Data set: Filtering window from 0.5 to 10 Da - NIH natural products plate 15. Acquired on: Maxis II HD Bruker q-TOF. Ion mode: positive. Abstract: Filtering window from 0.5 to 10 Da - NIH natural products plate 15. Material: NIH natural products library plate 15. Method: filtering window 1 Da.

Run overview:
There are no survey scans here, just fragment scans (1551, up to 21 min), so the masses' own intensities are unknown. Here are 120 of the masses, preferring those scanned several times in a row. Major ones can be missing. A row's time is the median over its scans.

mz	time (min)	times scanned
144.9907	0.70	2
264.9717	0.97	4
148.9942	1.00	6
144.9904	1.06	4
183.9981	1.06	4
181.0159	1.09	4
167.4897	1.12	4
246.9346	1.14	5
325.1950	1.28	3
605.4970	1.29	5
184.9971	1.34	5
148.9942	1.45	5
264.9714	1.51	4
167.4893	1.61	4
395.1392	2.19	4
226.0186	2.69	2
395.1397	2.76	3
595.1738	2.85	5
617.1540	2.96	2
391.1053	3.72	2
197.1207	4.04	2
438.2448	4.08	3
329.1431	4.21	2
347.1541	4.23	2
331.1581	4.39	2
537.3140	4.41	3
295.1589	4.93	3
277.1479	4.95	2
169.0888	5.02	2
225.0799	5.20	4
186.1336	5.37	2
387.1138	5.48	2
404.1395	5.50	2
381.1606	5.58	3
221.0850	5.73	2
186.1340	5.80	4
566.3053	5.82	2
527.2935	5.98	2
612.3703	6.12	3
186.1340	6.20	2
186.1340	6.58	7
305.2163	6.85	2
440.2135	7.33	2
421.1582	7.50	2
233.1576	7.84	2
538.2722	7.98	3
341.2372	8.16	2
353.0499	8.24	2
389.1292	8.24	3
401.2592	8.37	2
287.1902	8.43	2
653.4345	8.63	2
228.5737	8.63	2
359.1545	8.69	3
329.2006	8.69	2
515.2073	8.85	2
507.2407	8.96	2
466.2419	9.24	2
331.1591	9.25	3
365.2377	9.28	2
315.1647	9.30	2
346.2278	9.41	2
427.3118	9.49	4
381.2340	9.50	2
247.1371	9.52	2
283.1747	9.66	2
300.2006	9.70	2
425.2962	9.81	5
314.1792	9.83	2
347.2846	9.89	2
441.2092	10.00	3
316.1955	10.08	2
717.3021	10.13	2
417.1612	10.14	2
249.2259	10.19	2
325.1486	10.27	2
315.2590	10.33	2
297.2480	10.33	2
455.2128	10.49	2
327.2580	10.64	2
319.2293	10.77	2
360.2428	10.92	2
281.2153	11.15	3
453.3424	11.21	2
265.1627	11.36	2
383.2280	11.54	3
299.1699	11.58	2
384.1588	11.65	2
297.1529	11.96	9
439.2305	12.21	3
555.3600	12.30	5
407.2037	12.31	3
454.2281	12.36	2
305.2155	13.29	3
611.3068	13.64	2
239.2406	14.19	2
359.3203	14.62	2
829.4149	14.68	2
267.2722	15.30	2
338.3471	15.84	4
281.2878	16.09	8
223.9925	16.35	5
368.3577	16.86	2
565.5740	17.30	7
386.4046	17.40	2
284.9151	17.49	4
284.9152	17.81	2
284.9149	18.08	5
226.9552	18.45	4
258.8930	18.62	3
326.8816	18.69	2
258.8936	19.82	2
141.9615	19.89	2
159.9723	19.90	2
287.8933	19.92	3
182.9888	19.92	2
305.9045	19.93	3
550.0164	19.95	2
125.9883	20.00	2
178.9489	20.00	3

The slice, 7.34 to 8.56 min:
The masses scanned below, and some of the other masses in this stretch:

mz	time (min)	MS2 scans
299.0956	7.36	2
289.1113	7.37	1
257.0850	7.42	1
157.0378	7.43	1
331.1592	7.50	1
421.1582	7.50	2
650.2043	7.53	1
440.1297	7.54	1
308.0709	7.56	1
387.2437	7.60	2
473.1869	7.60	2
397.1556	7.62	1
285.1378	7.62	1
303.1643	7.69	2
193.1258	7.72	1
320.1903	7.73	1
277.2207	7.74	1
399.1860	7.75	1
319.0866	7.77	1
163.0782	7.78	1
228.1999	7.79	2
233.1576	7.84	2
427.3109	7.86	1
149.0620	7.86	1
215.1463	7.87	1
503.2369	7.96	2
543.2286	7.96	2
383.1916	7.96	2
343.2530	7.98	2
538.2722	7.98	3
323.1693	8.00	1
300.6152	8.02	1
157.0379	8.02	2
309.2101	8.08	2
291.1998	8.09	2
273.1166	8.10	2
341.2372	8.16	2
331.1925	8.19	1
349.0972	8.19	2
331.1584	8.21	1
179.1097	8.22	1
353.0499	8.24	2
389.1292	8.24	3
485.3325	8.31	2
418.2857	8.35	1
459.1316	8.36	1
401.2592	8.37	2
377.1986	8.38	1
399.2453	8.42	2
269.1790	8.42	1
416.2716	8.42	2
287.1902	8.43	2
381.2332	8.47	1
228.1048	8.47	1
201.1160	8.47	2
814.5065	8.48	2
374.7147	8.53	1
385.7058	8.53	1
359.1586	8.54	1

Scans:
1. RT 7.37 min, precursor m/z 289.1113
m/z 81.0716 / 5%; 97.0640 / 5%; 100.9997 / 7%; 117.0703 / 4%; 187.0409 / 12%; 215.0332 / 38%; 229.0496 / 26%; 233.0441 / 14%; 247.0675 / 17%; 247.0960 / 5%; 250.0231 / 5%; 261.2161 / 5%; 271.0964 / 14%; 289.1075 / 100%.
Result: Tentative composition C16H17O5+. A better scan would help confirm this. Estimated probability 0.76.
Possible structures for C16H16O5 [M+H]+ (probability):
COc1ccc(OC)c2c1C(=O)C(=O)C1=C2OC(C)CC1, p=0.11
COc1ccc(OC)c2c1C(=O)C1=C(OC(C)CC1)C2=O, p=0.03
none of these, p=0.86
Annotated peaks:
289.1075 C16H17O5+ (precursor)
271.0964 C16H15O4+ loss of H2O
247.0960 C14H15O4+ loss of C2H2O
233.0441 C12H9O5+ loss of C4H8
229.0496 C13H9O4+ loss of C3H8O
215.0332 C12H7O4+ loss of C4H10O
187.0409 C11H7O3+
117.0703 C9H9+
97.0640 C6H9O+

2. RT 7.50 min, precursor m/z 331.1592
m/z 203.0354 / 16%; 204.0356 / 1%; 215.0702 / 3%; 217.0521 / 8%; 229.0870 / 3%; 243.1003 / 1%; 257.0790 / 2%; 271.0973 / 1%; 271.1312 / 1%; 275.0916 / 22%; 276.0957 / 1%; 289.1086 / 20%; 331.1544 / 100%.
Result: C19H23O5+; most likely C19H22O5 as [M+H]+. No structure assigned. Estimated probability 0.79.
Possible structures for C19H22O5 [M+H]+ (probability):
COc1cc(CCCOC(=O)CCc2ccc(O)cc2)ccc1O, p=0.18
none of these, p=0.82
Annotated peaks:
331.1544 C19H23O5+ (precursor)
289.1086 C16H17O5+ loss of C3H6
275.0916 C15H15O5+ loss of C4H8
243.1003 C15H15O3+ loss of C4H8O2
229.0870 C14H13O3+
215.0702 C13H11O3+
203.0354 C11H7O4+

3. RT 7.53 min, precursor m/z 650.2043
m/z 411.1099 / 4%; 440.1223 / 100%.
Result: Tentative formulas, best first: C37H32NO10+, score 0.13.

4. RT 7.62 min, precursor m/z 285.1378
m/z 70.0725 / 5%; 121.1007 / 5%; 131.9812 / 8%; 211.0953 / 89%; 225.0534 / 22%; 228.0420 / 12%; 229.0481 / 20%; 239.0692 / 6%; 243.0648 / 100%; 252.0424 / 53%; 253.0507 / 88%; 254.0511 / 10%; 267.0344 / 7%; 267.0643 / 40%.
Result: Probably not a sample metabolite as such: calcium adduct ion, CaC13H25O4+. Estimated probability 0.75.

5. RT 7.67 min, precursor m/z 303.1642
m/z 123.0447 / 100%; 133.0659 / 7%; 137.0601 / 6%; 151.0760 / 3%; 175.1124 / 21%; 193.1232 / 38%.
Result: C18H23O4+; most likely C18H22O4 as [M+H]+. No structure assigned. Estimated probability 0.77.
Possible structures for C18H22O4 [M+H]+ (probability):
Nordihydroguaiaretic acid, CC(Cc1ccc(O)c(O)c1)C(C)Cc1ccc(O)c(O)c1, p=0.14
none of these, p=0.86
Annotated peaks:
193.1232 C12H17O2+
175.1124 C12H15O+
137.0601 C8H9O2+
133.0659 C9H9O+
123.0447 C7H7O2+

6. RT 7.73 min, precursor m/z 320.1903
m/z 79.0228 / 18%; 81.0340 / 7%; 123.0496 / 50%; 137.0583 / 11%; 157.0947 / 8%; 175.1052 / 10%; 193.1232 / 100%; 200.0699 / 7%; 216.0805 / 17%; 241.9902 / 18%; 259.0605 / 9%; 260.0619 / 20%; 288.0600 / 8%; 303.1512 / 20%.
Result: Tentative composition C18H26NO4+. A better scan would help confirm this. Some main peaks are unassigned, so the spectrum may be mixed.

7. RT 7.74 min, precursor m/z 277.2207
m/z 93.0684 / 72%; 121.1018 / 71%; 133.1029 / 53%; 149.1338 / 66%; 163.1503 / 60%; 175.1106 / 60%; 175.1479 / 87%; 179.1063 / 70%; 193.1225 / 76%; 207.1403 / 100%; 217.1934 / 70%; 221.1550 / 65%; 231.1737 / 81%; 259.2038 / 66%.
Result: Not annotated.

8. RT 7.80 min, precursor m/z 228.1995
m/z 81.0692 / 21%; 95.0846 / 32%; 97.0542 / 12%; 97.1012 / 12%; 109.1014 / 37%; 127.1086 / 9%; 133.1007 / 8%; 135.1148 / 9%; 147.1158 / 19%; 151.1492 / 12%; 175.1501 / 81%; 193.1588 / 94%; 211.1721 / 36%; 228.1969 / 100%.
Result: Composition C13H26NO2+; not identified further. Estimated probability 0.92.
Annotated peaks:
228.1969 C13H26NO2+ (precursor)
193.1588 C13H21O+ loss of H2O + NH3
151.1492 C11H19+ loss of C2H7NO2
147.1158 C11H15+
133.1007 C10H13+
109.1014 C8H13+
97.1012 C7H13+
95.0846 C7H11+
81.0692 C6H9+

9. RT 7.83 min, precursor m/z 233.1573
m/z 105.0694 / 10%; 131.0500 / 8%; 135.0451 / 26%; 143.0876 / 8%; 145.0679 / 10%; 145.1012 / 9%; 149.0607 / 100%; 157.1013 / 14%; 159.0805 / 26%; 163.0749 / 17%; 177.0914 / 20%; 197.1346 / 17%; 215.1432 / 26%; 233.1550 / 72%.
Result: Composition C15H21O2+; not identified further. Estimated probability 1.00.
Annotated peaks:
233.1550 C15H21O2+ (precursor)
215.1432 C15H19O+ loss of H2O
177.0914 C11H13O2+ loss of C4H8
163.0749 C10H11O2+ loss of C5H10
159.0805 C11H11O+ loss of C4H10O
157.1013 C12H13+ loss of C3H8O2
149.0607 C9H9O2+ loss of C6H12
145.1012 C11H13+ loss of C4H8O2
135.0451 C8H7O2+ loss of C7H14
131.0500 C9H7O+
105.0694 C8H9+

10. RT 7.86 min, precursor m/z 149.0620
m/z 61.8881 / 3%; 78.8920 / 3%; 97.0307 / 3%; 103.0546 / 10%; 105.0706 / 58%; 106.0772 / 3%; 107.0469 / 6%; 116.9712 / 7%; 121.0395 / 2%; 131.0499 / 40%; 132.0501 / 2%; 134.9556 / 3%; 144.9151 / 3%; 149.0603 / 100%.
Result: Losses from the precursor: H2O to 131.0499, CO2 to 105.0706. Low-mass fragments fit 105.0706 C8H9+, 103.0546 C8H7+.

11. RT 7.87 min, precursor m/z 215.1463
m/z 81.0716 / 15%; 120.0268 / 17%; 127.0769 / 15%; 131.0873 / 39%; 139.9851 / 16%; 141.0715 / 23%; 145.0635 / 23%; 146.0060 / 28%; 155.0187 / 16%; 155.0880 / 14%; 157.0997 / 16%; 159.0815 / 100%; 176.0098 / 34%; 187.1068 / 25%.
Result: Low-mass fragments fit 141.0715 C11H9+.

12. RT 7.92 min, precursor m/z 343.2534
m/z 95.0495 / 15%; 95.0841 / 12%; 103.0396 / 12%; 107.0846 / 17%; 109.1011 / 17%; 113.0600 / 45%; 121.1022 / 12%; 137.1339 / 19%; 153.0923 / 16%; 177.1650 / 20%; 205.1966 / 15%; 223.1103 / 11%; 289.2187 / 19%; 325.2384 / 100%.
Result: Losses from the precursor: 3 H2O to 289.2187. Low-mass fragments fit 137.1339 C10H17+, 121.1022 C9H13+, 109.1011 C8H13+, 103.0396 C4H7O3+.

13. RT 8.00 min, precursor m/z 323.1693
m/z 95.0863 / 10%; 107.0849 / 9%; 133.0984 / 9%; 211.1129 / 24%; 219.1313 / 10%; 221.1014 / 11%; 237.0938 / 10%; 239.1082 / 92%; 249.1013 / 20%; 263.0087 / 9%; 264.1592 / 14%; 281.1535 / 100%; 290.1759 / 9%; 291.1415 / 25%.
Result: Losses from the precursor: CH4O to 291.1415. Low-mass fragments fit 95.0863 C7H11+.

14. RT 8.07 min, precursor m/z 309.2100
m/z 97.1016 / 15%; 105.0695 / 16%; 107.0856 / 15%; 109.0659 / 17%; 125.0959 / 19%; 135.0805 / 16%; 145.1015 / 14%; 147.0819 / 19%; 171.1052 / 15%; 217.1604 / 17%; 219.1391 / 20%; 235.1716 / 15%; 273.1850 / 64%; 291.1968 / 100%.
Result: Tentative formulas, best first: C18H29O4+, score 0.78. Under C18H29O4+: peaks explained: 291.1968 C18H27O3+, 273.1850 C18H25O2+, 235.1716 C15H23O2+, 219.1391 C14H19O2+, 217.1604 C15H21O+, 147.0819 C10H11O+, 145.1015 C11H13+, 135.0805 C9H11O+, 125.0959 C8H13O+, 109.0659 C7H9O+, 107.0856 C8H11+, 105.0695 C8H9+, 97.1016 C7H13+. Losses from the precursor: H2O to 291.1968.

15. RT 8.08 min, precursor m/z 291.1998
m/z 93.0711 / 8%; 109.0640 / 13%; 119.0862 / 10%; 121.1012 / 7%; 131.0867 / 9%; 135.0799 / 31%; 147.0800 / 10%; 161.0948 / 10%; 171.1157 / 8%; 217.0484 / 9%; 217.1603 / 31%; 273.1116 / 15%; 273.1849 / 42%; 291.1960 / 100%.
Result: Tentative composition C18H27O3+. Estimated probability 0.80.
Annotated peaks:
291.1960 C18H27O3+ (precursor)
273.1849 C18H25O2+ loss of H2O
217.1603 C15H21O+ loss of C3H6O2
147.0800 C10H11O+
135.0799 C9H11O+
131.0867 C10H11+
121.1012 C9H13+
119.0862 C9H11+
109.0640 C7H9O+
93.0711 C7H9+

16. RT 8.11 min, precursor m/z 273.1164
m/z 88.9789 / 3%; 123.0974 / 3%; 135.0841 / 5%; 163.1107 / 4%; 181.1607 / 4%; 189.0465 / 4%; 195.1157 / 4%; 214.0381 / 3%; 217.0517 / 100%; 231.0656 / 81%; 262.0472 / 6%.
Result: Reads as metal adduct ion. Estimated probability 0.61.

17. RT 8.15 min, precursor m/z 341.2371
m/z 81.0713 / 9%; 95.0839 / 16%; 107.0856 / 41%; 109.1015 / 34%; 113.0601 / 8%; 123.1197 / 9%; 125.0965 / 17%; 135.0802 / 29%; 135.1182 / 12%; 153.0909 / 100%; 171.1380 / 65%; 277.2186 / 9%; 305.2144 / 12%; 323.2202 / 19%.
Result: Composition C19H33O5+; not identified further. A better scan would help confirm this. Estimated probability 0.96.
Annotated peaks:
323.2202 C19H31O4+ loss of H2O
277.2186 C18H29O2+ loss of CH2O2 + H2O
171.1380 C10H19O2+
153.0909 C9H13O2+
135.1182 C10H15+
135.0802 C9H11O+
125.0965 C8H13O+
113.0601 C6H9O2+
109.1015 C8H13+
107.0856 C8H11+
81.0713 C6H9+

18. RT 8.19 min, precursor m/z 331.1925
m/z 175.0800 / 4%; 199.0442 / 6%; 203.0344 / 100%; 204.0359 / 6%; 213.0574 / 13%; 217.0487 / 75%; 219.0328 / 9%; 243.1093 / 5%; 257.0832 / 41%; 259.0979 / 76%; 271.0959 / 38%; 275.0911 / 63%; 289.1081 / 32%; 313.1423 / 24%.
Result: C20H27O4+; most likely C20H26O4 as [M+H]+. No structure assigned. Estimated probability 0.77.
Annotated peaks:
259.0979 C15H15O4+ loss of C5H12
217.0487 C12H9O4+
203.0344 C11H7O4+

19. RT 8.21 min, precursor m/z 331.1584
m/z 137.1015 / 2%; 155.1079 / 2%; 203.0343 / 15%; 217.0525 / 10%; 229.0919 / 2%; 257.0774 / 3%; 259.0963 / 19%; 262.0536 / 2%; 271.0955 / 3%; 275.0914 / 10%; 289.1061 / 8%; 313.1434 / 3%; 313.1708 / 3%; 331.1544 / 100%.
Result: C19H23O5+; most likely C19H22O5 as [M+H]+. No structure assigned. Estimated probability 0.74.
Possible structures for C19H22O5 [M+H]+ (probability):
COc1cc(CCCOC(=O)CCc2ccc(O)cc2)ccc1O, p=0.15
none of these, p=0.85
Annotated peaks:
331.1544 C19H23O5+ (precursor)
313.1434 C19H21O4+ loss of H2O
289.1061 C16H17O5+ loss of C3H6
275.0914 C15H15O5+ loss of C4H8
271.0955 C16H15O4+ loss of C3H8O
259.0963 C15H15O4+ loss of C4H8O
203.0343 C11H7O4+
155.1079 C9H15O2+

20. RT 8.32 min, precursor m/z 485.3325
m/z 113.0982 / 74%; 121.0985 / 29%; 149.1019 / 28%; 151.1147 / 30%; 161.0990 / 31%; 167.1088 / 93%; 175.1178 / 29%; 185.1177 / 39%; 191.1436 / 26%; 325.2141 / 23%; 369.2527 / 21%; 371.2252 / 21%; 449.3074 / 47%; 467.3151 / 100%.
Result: Tentative composition C30H45O5+. Some main peaks are unassigned, so the spectrum may be mixed.

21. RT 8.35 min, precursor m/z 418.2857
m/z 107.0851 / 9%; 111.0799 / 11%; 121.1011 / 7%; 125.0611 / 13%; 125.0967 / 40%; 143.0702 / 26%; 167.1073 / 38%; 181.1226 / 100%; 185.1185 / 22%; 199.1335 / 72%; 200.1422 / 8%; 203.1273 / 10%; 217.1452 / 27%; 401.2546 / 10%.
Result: C21H40NO7+; most likely C21H36O7 as [M+NH4]+. No structure assigned. Estimated probability 0.97. Likely class: Carboxylic acids and derivatives.
Possible structures for C21H36O7 [M+NH4]+ (probability):
Bonactin, CCC(O)CC1CCC(C(C)C(=O)OC(C)CC2CCC(C(C)C(=O)O)O2)O1, p=0.24
homononactyl nonactate, CCC(CC1CCC(C(C)C(=O)O)O1)OC(=O)C(C)C1CCC(CC(C)O)O1, p=0.08
Feigrisolide C, CCC(O)CC1CCC(O)C(C)C(=O)OC(C)CC2CCC(O2)C(C)C(=O)O1, p=0.07
none of these, p=0.61
Annotated peaks:
401.2546 C21H37O7+ loss of NH3
217.1452 C11H21O4+
203.1273 C10H19O4+
200.1422 C14H18N+
199.1335 C11H19O3+
185.1185 C10H17O3+
181.1226 C11H17O2+
167.1073 C10H15O2+
143.0702 C7H11O3+
125.0967 C8H13O+
125.0611 C7H9O2+
121.1011 C9H13+
111.0799 C7H11O+
107.0851 C8H11+

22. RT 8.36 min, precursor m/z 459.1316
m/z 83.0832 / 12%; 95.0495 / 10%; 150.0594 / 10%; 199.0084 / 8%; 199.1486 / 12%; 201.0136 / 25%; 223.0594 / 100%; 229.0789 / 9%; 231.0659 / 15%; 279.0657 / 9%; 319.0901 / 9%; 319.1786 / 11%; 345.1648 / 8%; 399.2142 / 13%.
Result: Tentative composition C21H24NaO10+. This ion alone may not settle the call. Estimated probability 0.53.
Annotated peaks:
279.0657 C15H12NaO4+
231.0659 C13H11O4+
199.1486 C15H19+
95.0495 C6H7O+

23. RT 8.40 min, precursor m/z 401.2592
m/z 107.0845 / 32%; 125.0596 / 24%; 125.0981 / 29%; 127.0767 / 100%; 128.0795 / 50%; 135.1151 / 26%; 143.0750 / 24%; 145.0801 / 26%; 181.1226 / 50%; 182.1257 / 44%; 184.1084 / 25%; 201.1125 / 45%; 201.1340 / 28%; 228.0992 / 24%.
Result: Elutes with scan 21, and the two masses fit one molecule, C21H36O7, as [M+NH4]+ there and [M+H]+ here. So this ion is probably C21H37O7+.

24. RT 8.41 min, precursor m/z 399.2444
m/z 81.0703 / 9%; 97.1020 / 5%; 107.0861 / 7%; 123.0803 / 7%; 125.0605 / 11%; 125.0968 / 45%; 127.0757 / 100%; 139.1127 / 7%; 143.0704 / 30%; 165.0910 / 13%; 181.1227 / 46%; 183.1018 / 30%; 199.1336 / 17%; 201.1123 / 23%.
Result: Low-mass fragments fit 107.0861 C8H11+, 81.0703 C6H9+.

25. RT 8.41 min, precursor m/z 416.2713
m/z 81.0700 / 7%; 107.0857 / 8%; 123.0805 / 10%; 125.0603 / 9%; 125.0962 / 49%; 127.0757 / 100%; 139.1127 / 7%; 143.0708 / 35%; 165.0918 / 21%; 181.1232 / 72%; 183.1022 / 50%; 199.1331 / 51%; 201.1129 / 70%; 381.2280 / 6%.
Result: Low-mass fragments fit 107.0857 C8H11+, 81.0700 C6H9+.

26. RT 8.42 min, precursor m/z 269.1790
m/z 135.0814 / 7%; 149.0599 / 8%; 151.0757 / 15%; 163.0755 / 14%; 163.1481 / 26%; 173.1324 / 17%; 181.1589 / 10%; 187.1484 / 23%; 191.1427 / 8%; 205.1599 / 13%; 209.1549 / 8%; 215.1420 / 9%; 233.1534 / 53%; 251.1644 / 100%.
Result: C15H25O4+; most likely C15H24O4 as [M+H]+. No structure assigned. Estimated probability 0.77.
Annotated peaks:
251.1644 C15H23O3+ loss of H2O
233.1534 C15H21O2+ loss of 2 H2O
215.1420 C15H19O+ loss of 3 H2O
209.1549 C13H21O2+ loss of C2H4O2
205.1599 C14H21O+ loss of CH2O2 + H2O
191.1427 C13H19O+ loss of C2H6O3
187.1484 C14H19+
181.1589 C12H21O+ loss of C3H4O3
173.1324 C13H17+
163.1481 C12H19+
151.0757 C9H11O2+
135.0814 C9H11O+

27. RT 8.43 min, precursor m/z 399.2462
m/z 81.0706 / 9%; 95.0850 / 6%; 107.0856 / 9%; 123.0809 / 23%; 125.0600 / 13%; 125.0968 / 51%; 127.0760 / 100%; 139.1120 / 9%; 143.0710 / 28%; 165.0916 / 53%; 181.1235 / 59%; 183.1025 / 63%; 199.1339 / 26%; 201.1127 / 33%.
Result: Low-mass fragments fit 107.0856 C8H11+, 81.0706 C6H9+.

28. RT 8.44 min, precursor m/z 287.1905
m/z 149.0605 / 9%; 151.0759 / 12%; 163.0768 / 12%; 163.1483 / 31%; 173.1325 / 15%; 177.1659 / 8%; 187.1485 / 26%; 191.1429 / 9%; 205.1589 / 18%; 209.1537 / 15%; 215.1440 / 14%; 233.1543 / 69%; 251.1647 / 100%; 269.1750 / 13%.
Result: Low-mass fragments fit 163.1483 C12H19+.

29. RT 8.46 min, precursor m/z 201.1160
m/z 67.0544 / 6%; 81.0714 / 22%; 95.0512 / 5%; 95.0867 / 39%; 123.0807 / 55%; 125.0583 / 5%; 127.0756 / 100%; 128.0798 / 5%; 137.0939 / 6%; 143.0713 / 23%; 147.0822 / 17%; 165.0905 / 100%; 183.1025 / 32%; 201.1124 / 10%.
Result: Low-mass fragments fit 95.0867 C7H11+, 81.0714 C6H9+, 67.0544 C5H7+.

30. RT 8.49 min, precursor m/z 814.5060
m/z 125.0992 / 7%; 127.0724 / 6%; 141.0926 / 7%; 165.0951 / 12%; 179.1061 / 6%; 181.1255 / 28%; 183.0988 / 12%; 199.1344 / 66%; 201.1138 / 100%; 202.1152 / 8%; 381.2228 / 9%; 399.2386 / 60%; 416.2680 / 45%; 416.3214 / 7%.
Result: Tentative composition C42H72NO14+. A better scan would help confirm this. Estimated probability 0.76.
Annotated peaks:
416.2680 C21H38NO7+
399.2386 C21H35O7+
381.2228 C28H29O+
201.1138 C10H17O4+
199.1344 C11H19O3+
179.1061 C11H15O2+
141.0926 C8H13O2+

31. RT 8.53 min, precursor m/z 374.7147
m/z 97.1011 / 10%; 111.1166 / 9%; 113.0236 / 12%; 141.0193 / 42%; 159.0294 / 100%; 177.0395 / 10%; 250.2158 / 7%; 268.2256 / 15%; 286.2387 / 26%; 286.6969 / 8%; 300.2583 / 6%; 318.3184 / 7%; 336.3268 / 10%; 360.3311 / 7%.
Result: Low-mass fragments fit 113.0236 C5H5O3+, 111.1166 C8H15+, 97.1011 C7H13+.

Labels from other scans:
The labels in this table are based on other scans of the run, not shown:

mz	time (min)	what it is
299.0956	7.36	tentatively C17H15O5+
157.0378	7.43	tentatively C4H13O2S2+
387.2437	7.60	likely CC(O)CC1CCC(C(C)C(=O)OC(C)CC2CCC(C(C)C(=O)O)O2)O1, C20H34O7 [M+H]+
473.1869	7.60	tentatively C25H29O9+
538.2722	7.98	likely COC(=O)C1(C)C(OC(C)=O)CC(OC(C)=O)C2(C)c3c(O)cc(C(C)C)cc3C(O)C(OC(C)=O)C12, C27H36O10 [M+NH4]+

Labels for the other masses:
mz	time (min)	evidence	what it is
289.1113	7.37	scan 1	tentatively C16H17O5+
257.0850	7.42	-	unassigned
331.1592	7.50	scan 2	probably C19H22O5 [M+H]+
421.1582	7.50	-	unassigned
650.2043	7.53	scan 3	unassigned
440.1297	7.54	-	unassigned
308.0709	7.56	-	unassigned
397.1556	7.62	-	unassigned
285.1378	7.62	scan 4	probably a calcium adduct ion
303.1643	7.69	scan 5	probably C18H22O4 [M+H]+
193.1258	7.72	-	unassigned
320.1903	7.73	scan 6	tentatively C18H26NO4+ (the spectrum may be mixed)
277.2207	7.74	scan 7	unassigned
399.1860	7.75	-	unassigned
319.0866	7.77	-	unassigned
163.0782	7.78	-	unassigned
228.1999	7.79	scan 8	C13H26NO2+
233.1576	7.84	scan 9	C15H21O2+
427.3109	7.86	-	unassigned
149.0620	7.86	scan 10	unassigned
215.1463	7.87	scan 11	unassigned
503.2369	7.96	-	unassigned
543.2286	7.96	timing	probably [M+Na]+ of the molecule that gives 538.2722 (C27H36O10)
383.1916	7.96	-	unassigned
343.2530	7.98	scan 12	unassigned
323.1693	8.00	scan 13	unassigned
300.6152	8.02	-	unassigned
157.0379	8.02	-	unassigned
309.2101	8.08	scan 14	unassigned
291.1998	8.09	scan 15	tentatively C18H27O3+
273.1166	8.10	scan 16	probably a metal adduct ion
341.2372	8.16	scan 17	probably C19H33O5+
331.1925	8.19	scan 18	probably C20H26O4 [M+H]+
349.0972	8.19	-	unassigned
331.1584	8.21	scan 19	probably C19H22O5 [M+H]+
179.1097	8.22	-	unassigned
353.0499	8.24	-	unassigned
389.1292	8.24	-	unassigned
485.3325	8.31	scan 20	tentatively C30H45O5+ (the spectrum may be mixed)
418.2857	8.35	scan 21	probably C21H36O7 [M+NH4]+
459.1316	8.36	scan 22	tentatively C21H24NaO10+
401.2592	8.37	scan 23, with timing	probably [M+H]+ of the molecule that gives 418.2857 (C21H36O7)
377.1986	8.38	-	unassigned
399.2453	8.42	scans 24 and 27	unassigned
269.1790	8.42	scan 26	probably C15H24O4 [M+H]+
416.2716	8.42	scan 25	unassigned
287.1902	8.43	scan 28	unassigned
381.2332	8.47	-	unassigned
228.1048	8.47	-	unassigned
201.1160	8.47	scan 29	unassigned
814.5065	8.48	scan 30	tentatively C42H72NO14+
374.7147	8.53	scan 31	unassigned
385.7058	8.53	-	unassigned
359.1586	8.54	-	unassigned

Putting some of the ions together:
- At 7.98 min, 2 masses probably come from one molecule, likely COC(=O)C1(C)C(OC(C)=O)CC(OC(C)=O)C2(C)c3c(O)cc(C(C)C)cc3C(O)C(OC(C)=O)C12 (C27H36O10): 538.2722 [M+NH4]+ and 543.2286 [M+Na]+.
- At 8.35 min, 2 masses probably come from one molecule, C21H36O7: 418.2857 [M+NH4]+ and 401.2592 [M+H]+.